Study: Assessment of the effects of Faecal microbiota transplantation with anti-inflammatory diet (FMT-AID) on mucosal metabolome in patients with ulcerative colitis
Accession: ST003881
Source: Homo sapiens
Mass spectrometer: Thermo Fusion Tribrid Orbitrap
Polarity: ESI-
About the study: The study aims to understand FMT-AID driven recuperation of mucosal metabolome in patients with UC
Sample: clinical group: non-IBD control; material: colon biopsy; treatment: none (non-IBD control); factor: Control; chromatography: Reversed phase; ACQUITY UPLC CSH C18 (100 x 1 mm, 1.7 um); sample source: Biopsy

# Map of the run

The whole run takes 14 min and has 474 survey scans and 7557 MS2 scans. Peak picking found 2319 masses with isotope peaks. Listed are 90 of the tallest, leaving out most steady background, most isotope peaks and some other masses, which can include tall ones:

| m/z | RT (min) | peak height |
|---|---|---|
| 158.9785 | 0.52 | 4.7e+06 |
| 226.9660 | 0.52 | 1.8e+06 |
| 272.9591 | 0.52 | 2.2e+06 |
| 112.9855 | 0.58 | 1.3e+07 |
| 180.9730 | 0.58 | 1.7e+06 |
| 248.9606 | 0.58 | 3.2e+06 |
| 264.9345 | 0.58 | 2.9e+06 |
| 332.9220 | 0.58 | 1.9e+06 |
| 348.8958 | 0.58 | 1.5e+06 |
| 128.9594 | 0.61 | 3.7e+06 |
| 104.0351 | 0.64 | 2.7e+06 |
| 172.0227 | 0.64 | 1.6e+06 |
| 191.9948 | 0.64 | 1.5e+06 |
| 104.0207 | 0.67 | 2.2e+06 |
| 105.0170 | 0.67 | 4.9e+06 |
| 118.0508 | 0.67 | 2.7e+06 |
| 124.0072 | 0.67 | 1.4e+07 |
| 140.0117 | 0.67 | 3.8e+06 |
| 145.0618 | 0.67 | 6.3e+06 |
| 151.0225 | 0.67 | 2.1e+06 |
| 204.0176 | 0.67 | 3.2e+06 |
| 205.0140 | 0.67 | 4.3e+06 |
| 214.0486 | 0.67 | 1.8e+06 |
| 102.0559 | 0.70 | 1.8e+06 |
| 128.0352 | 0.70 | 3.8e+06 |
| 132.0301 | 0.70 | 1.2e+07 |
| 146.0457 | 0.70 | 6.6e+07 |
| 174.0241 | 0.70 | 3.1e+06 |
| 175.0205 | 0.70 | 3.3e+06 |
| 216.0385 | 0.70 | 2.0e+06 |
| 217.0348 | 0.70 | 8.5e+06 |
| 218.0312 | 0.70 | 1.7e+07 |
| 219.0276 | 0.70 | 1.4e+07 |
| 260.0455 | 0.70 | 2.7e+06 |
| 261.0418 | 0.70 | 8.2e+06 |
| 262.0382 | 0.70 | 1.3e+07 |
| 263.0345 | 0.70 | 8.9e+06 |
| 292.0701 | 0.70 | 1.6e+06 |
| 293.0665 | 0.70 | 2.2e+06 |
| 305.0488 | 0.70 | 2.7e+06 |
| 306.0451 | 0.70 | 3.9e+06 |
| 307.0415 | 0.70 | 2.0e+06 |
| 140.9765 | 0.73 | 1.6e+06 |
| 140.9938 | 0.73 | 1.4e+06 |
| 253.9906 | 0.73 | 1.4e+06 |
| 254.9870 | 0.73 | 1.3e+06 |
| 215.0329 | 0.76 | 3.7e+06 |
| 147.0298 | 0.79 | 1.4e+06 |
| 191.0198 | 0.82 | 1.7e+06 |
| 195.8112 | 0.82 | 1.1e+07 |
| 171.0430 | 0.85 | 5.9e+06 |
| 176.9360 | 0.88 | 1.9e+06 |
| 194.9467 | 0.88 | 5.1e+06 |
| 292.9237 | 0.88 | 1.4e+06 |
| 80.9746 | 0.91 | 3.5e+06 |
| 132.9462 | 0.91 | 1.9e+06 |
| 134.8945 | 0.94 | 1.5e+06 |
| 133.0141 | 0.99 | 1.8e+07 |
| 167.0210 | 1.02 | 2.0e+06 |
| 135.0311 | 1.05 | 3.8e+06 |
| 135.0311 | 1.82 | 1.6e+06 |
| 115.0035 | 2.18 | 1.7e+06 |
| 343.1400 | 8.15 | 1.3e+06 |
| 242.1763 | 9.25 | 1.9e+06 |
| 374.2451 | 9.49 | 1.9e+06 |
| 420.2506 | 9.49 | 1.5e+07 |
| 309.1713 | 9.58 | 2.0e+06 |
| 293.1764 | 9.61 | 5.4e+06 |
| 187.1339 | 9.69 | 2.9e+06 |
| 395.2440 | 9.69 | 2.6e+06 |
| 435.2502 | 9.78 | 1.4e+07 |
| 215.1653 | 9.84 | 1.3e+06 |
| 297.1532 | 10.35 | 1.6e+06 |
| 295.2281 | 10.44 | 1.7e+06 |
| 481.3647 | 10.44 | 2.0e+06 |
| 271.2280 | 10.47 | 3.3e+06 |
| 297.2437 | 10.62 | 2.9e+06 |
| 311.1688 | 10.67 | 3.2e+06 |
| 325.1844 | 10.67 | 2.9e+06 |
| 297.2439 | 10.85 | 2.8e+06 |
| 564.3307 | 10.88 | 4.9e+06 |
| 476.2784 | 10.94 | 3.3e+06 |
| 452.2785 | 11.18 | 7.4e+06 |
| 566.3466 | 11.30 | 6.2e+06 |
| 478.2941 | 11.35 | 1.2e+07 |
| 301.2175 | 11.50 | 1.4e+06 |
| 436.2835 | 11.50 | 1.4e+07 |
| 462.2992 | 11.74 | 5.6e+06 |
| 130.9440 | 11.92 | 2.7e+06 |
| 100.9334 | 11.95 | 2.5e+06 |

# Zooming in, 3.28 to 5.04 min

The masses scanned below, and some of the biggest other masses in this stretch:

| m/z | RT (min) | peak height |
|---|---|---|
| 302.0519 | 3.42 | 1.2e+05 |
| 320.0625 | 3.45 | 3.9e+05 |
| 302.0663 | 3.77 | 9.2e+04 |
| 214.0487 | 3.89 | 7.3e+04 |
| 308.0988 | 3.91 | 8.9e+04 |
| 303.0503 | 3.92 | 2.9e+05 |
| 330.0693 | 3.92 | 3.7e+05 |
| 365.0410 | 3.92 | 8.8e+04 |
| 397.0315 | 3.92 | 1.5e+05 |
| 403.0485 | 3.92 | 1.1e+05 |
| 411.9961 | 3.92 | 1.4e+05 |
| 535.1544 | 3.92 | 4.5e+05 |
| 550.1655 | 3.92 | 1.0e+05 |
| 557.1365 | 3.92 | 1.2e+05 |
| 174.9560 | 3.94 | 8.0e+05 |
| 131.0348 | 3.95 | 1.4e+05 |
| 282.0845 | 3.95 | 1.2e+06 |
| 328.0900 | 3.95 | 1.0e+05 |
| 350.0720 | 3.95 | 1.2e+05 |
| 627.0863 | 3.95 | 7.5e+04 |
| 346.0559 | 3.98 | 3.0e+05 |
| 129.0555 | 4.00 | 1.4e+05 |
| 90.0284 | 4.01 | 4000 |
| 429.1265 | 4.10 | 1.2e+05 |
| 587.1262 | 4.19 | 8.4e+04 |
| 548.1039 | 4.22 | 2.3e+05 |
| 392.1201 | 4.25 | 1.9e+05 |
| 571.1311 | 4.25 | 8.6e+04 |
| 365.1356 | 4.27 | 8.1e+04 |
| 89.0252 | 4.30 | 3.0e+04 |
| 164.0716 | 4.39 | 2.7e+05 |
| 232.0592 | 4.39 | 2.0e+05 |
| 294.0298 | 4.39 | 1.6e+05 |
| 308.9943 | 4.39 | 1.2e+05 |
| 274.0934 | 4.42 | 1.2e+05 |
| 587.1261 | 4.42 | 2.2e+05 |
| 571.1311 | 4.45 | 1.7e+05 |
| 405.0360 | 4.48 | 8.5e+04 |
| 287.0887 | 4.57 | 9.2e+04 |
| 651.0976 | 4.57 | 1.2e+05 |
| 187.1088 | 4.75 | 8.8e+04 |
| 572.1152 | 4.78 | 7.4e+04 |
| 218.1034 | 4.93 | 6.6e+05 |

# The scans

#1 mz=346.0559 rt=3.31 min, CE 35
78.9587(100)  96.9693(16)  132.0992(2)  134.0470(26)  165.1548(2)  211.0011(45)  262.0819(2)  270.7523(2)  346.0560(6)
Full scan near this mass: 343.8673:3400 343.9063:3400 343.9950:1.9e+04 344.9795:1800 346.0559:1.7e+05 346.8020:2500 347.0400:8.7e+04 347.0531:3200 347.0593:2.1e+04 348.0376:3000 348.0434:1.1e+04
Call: The ion is C10H13N5O7P-. Class: Purine nucleotides.
Peak formulas, by exact mass: 78.9587 = O3P-; 96.9693 = H2O4P-; 134.0470 = C5H4N5-; 211.0011 = C5H8O7P-; 346.0560 = C10H13N5O7P- precursor

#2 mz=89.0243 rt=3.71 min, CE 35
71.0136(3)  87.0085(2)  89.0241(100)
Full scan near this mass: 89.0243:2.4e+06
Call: Ion C3H5O3-, likely [M-H]- of C3H6O3; structure open.
Structure candidates for C3H6O3 [M-H]-, most likely first: 0.49 Lactic acid, CC(O)C(=O)O; 0.08 Dihydroxyacetone, O=C(CO)CO; 0.43 none of these
Peak formulas, by exact mass: 71.0136 = C3H3O2- (loss of H2O); 89.0241 = C3H5O3- precursor

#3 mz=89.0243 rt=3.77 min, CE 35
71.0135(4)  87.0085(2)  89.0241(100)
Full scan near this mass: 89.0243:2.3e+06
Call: Ion C3H5O3-, likely [M-H]- of C3H6O3; structure open.
Structure candidates for C3H6O3 [M-H]-, most likely first: 0.49 Lactic acid, CC(O)C(=O)O; 0.08 Dihydroxyacetone, O=C(CO)CO; 0.43 none of these
Peak formulas, by exact mass: 71.0135 = C3H3O2- (loss of H2O); 89.0241 = C3H5O3- precursor

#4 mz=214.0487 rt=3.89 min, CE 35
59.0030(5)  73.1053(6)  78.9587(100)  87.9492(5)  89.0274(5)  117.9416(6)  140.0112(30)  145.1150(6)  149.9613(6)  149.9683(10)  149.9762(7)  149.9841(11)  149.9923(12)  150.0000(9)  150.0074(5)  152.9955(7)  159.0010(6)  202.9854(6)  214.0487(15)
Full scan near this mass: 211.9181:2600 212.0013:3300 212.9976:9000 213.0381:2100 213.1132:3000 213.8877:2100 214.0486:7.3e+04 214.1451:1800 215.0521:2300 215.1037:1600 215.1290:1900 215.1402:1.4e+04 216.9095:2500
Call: Tentative formulas, best first: C5H13NO6P-, score 0.78. The first would be C5H14NO6P as [M-H]-. Assuming C5H13NO6P-: assigned product ions: 152.9955 C3H6O5P-, 140.0112 C2H7NO4P-, 78.9587 O3P-. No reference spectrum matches.

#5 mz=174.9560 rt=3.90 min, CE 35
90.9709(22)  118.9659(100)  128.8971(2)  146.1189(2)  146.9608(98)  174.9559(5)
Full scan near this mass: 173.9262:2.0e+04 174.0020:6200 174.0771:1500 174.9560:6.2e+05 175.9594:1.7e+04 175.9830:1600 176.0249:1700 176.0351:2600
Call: Probably not a sample metabolite as such: calcium adduct ion, CaC3H3O6-.

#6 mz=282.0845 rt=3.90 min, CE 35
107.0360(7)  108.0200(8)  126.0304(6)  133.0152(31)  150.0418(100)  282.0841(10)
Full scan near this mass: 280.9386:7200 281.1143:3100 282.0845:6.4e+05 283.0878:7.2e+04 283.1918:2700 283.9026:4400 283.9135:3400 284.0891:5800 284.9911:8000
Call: The ion is C10H12N5O5-. Class: Purine nucleosides.
Peak formulas, by exact mass: 107.0360 = C4H3N4-; 108.0200 = C4H2N3O-; 126.0304 = C4H4N3O2-; 150.0418 = C5H4N5O-; 282.0841 = C10H12N5O5- precursor

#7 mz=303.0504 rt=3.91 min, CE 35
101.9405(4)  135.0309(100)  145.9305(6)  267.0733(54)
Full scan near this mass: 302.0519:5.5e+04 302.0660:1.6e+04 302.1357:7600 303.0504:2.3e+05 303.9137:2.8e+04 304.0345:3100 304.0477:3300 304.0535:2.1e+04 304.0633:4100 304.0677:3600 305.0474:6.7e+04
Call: Likely Inosine, O=c1nc[nH]c2c1ncn2C1OC(CO)C(O)C1O (C10H12N4O5, [M+Cl]-).
Structure candidates for C10H12N4O5 [M+Cl]-, most likely first: 0.78 Inosine, O=c1nc[nH]c2c1ncn2C1OC(CO)C(O)C1O; 0.22 none of these
Peak formulas, by exact mass: 135.0309 = C5H3N4O-; 267.0733 = C10H11N4O5- (loss of HCl)

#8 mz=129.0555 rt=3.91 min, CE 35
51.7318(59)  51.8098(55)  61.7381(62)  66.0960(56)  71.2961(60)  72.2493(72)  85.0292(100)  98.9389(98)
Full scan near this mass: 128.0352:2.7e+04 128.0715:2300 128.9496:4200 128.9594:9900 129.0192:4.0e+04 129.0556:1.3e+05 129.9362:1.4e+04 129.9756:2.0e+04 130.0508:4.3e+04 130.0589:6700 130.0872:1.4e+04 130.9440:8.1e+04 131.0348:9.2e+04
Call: Ion formula probably C6H9O3-. Some main peaks are unassigned, so the spectrum may be mixed.

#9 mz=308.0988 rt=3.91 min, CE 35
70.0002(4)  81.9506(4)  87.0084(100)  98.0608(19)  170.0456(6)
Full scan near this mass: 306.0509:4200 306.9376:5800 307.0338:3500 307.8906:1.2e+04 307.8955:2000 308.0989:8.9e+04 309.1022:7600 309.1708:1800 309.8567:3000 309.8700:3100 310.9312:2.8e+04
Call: [M-H]- of C11H19NO9; best candidate, uncertain: N-acetylneuraminate, CC(=O)NC1C(O)CC(O)(C(=O)O)OC1C(O)C(O)CO. Class: Organooxygen compounds.
Structure candidates for C11H19NO9 [M-H]-, most likely first: 0.53 N-acetylneuraminate, CC(=O)NC1C(O)CC(O)(C(=O)O)OC1C(O)C(O)CO; 0.08 Aceneuramic acid, CC(=O)NC(C(O)CC(=O)C(=O)O)C(O)C(O)C(O)CO; 0.39 none of these
Peak formulas, by exact mass: 87.0084 = C3H3O3-; 98.0608 = C5H8NO-; 170.0456 = C7H8NO4-

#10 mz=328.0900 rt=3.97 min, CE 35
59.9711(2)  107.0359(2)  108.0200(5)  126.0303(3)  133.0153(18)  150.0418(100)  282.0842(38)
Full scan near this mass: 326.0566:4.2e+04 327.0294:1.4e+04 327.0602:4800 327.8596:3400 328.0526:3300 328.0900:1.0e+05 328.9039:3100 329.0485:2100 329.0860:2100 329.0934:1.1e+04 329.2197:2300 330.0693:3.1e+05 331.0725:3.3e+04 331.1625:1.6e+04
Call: Elutes with scan 6, and together they fit one molecule, C10H13N5O5, as [M-H]- there and [M+HCOO]- here. So this ion is probably C11H14N5O7-.
Peak formulas, by exact mass: 108.0200 = C4H2N3O-; 150.0418 = C5H4N5O-; 282.0842 = C10H12N5O5- (loss of CH2O2)

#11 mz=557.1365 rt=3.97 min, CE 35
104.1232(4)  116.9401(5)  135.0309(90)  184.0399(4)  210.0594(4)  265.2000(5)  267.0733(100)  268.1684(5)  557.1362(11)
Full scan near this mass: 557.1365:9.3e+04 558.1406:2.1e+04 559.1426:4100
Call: Elutes with scan 7, and together they fit one molecule, C10H12N4O5, as [M+Cl]- there and [2M+Na-2H]- here. So this ion is probably C20H22N8NaO10-.
Peak formulas, by exact mass: 135.0309 = C5H3N4O-; 184.0399 = C11H6NO2-; 557.1362 = C20H22N8NaO10- precursor

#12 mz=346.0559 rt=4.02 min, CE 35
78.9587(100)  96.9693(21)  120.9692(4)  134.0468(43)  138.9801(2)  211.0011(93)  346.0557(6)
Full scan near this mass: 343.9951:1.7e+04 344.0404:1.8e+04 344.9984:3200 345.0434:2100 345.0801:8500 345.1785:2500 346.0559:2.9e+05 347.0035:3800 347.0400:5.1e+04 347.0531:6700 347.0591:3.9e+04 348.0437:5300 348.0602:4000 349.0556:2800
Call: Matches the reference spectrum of 3'-AMP. Formula C10H14N5O7P, ion [M-H]-, structure c12ncnc(N)c1ncn2C1OC(CO)C(OP(=O)(O)O)C1O. Belongs to Ribonucleoside 3'-phosphates.
Peak formulas, by exact mass: 78.9587 = O3P- metaphosphate; 96.9693 = H2O4P- dihydrogen phosphate; 120.9692 = C2H2O4P-; 134.0468 = C5H4N5- deprotonated adenine; 211.0011 = C5H8O7P-; 346.0557 = C10H13N5O7P- precursor

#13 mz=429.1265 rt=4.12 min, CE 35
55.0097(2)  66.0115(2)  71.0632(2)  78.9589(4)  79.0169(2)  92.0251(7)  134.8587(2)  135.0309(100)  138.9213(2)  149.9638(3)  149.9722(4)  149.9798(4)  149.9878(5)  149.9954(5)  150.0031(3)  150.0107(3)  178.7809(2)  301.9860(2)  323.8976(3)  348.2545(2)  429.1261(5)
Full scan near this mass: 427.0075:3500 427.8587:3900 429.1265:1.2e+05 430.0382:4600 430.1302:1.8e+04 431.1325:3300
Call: Ion C16H21N4O10-, likely [M-H]- of C16H22N4O10; structure open. Class: Purine nucleosides.
Structure candidates for C16H22N4O10 [M-H]-, most likely first: 0.13 O=c1[nH]cnc2c1ncn2C1OC(CO)C(OC2OC(CO)C(O)C(O)C2O)C1O; 0.87 none of these
Peak formulas, by exact mass: 92.0251 = C4H2N3-; 135.0309 = C5H3N4O-; 429.1261 = C16H21N4O10- precursor

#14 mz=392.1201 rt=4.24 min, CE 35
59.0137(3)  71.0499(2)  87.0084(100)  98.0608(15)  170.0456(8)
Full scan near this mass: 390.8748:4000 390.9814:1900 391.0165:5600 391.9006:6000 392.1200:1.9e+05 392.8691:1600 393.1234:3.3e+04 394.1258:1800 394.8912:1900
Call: Ion C15H22NO11-, likely [M-H]- of C15H23NO11; structure open. Class: Organooxygen compounds.
Structure candidates for C15H23NO11 [M-H]-, most likely first: 0.18 CC(=O)NC1C(O)CC(O)(C(=O)O)OC1C(O)C(COC(C)=O)OC(C)=O; 0.12 CC(=O)NC1C(O)CC(O)(C(=O)O)OC1C(OC(C)=O)C(O)COC(C)=O; 0.03 CC(=O)NC(C(O)CC(=O)C(=O)O)C(O)C(OC(C)=O)C(O)COC(C)=O; 0.67 none of these
Peak formulas, by exact mass: 87.0084 = C3H3O3-; 98.0608 = C5H8NO-; 170.0456 = C7H8NO4-

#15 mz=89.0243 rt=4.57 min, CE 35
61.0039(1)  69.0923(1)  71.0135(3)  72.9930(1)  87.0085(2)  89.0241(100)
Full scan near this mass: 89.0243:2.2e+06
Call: Ion C3H5O3-, likely [M-H]- of C3H6O3; structure open.
Structure candidates for C3H6O3 [M-H]-, most likely first: 0.31 Dihydroxyacetone, O=C(CO)CO; 0.05 Lactic acid, CC(O)C(=O)O; 0.64 none of these
Peak formulas, by exact mass: 71.0135 = C3H3O2- (loss of H2O); 72.9930 = C2HO3- (loss of CH4); 89.0241 = C3H5O3- precursor

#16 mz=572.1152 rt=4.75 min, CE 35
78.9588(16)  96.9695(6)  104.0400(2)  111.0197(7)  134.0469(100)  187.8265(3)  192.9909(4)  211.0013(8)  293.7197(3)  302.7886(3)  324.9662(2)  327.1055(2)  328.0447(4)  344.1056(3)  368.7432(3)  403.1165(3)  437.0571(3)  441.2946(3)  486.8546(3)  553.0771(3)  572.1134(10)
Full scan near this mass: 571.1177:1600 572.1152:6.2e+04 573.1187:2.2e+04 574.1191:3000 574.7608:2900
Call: Ion C19H23N7O12P-, likely [M-H]- of C19H24N7O12P; structure open.
Structure candidates for C19H24N7O12P [M-H]-, most likely first: 0.48 Nc1ncnc2c1ncn2C1OC(CO)C(OP(=O)(O)OCC2OC(n3ccc(=O)[nH]c3=O)C(O)C2O)C1O; 0.15 Uridylyladenosine, Nc1ncnc2c1ncn2C1OC(COP(=O)(O)OC2C(CO)OC(n3ccc(=O)[nH]c3=O)C2O)C(O)C1O; 0.07 Nc1ncnc2c1ncn2C1OC(CO)C(O)C1OP(=O)(O)OCC1OC(n2ccc(=O)[nH]c2=O)C(O)C1O; 0.05 Nc1ncnc2c1ncn2C1OC(COP(=O)(O)OC2C(O)C(CO)OC2n2ccc(O)nc2=O)C(O)C1O; 0.25 none of these
Peak formulas, by exact mass: 78.9588 = O3P-; 96.9695 = H2O4P-; 111.0197 = C4H3N2O2-; 134.0469 = C5H4N5-; 572.1134 = C19H23N7O12P- precursor

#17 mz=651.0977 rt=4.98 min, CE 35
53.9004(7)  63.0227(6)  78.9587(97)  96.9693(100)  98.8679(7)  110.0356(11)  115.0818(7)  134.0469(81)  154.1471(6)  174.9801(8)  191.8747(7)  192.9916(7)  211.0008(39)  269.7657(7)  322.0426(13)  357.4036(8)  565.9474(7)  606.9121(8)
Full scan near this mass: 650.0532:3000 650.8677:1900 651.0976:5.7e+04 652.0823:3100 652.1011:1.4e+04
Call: Ion C19H25N8O14P2-, likely [M-H]- of C19H26N8O14P2; structure open. Class: Pyrimidine nucleotides.
Structure candidates for C19H26N8O14P2 [M-H]-, most likely first: 0.17 Nc1ccn(C2OC(COP(=O)(O)OC3C(CO)OC(n4cnc5c(N)ncnc54)C3O)C(OP(=O)(O)O)C2O)c(=O)n1; 0.06 Nc1ccn(C2OC(COP(=O)(O)OC3C(COP(=O)(O)O)OC(n4cnc5c(N)ncnc54)C3O)C(O)C2O)c(=O)n1; 0.05 Nc1ccn(C2OC(CO)C(OP(=O)(O)OCC3OC(n4cnc5c(N)ncnc54)C(O)C3OP(=O)(O)O)C2O)c(=O)n1 (in silico); 0.04 Nc1ccn(C2OC(COP(=O)(O)OC3C(CO)OC(n4cnc5c(N)ncnc54)C3OP(=O)(O)O)C(O)C2O)c(=O)n1; 0.68 none of these
Peak formulas, by exact mass: 78.9587 = O3P-; 96.9693 = H2O4P-; 110.0356 = C4H4N3O-; 134.0469 = C5H4N5-; 211.0008 = C5H8O7P-

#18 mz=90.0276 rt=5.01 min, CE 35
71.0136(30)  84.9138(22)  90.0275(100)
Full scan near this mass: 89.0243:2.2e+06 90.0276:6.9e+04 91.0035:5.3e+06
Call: [M-H]- of C3H6O3; best candidate, uncertain: Lactic acid, CC(O)C(=O)O. The selected precursor is its M+1 isotope peak.

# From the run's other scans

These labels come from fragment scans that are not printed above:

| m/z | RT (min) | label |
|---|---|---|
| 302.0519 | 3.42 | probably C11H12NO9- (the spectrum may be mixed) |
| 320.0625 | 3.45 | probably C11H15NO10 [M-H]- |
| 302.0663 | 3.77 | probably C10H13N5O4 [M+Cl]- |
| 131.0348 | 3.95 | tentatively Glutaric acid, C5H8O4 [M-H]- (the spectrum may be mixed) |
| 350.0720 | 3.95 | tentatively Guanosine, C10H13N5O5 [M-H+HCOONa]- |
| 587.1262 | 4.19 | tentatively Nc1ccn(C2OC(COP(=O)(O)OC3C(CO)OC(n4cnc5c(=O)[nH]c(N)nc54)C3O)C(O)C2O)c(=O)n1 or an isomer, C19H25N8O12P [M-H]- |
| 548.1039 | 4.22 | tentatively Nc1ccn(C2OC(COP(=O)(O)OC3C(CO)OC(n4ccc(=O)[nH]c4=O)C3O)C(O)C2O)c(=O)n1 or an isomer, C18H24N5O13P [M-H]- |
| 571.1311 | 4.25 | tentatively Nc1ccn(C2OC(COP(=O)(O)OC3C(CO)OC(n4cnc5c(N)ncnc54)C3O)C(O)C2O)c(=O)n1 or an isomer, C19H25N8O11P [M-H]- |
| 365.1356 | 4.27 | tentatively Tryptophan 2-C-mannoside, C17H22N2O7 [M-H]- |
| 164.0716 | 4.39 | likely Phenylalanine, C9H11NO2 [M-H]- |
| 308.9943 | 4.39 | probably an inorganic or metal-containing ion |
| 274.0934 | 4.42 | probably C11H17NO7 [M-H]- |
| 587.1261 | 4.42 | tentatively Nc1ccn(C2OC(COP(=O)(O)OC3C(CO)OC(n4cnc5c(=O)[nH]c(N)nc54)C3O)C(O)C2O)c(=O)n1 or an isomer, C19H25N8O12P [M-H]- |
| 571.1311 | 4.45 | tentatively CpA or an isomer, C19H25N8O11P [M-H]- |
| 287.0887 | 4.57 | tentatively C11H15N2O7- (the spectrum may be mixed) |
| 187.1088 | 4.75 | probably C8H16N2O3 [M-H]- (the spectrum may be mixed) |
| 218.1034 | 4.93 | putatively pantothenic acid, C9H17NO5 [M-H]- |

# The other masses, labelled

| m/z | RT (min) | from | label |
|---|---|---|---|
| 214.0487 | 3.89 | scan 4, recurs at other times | no label (perhaps background, or a peak's tail) |
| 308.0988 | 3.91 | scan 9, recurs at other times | tentatively N-acetylneuraminate, C11H19NO9 [M-H]- (perhaps background, or a peak's tail) |
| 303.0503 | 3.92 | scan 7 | likely Inosine, C10H12N4O5 [M+Cl]- |
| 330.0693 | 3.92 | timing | probably [M+NO3]- of the molecule that gives 303.0503 (likely Inosine) |
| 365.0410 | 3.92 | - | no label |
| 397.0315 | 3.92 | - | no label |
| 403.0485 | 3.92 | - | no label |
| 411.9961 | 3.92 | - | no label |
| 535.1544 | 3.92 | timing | probably [2M-H]- of the molecule that gives 303.0503 (likely Inosine) |
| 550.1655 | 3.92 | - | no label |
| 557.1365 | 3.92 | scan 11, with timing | probably [2M+Na-2H]- of the molecule that gives 303.0503 (likely Inosine) |
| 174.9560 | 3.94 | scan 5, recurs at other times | probably a calcium adduct ion (perhaps background, or a peak's tail) |
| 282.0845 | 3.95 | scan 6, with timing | probably [M-H]- of the molecule that gives 350.0720 (tentatively Guanosine) |
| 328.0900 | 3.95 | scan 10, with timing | probably [M+HCOO]- of the molecule that gives 350.0720 (tentatively Guanosine) |
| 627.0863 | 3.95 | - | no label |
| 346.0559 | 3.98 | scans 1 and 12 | putatively 3'-AMP, C10H14N5O7P [M-H]- |
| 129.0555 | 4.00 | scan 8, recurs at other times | tentatively C6H9O3- (the spectrum may be mixed) (perhaps background, or a peak's tail) |
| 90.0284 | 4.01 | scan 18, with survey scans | probably an isotope peak of 89.0252 |
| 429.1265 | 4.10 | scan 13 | probably C16H22N4O10 [M-H]- |
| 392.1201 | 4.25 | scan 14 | probably C15H23NO11 [M-H]- |
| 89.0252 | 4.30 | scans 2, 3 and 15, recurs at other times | probably C3H6O3 [M-H]- (perhaps background, or a peak's tail) |
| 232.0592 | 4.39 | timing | probably [M-H+HCOONa]- of the molecule that gives 164.0716 (likely Phenylalanine) |
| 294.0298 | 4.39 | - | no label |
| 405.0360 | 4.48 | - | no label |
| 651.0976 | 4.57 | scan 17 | probably C19H26N8O14P2 [M-H]- |
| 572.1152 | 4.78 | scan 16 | probably C19H24N7O12P [M-H]- |

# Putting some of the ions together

- At 3.92 min, 4 masses probably come from one molecule, likely Inosine (C10H12N4O5): 303.0503 [M+Cl]-, 330.0693 [M+NO3]-, 535.1544 [2M-H]- and 557.1365 [2M+Na-2H]-.
- At 3.95 min, 3 masses probably come from one molecule, tentatively Guanosine (C10H13N5O5): 350.0720 [M-H+HCOONa]-, 282.0845 [M-H]- and 328.0900 [M+HCOO]-.
- At 4.39 min, 2 masses probably come from one molecule, likely Phenylalanine (C9H11NO2): 164.0716 [M-H]- and 232.0592 [M-H+HCOONa]-.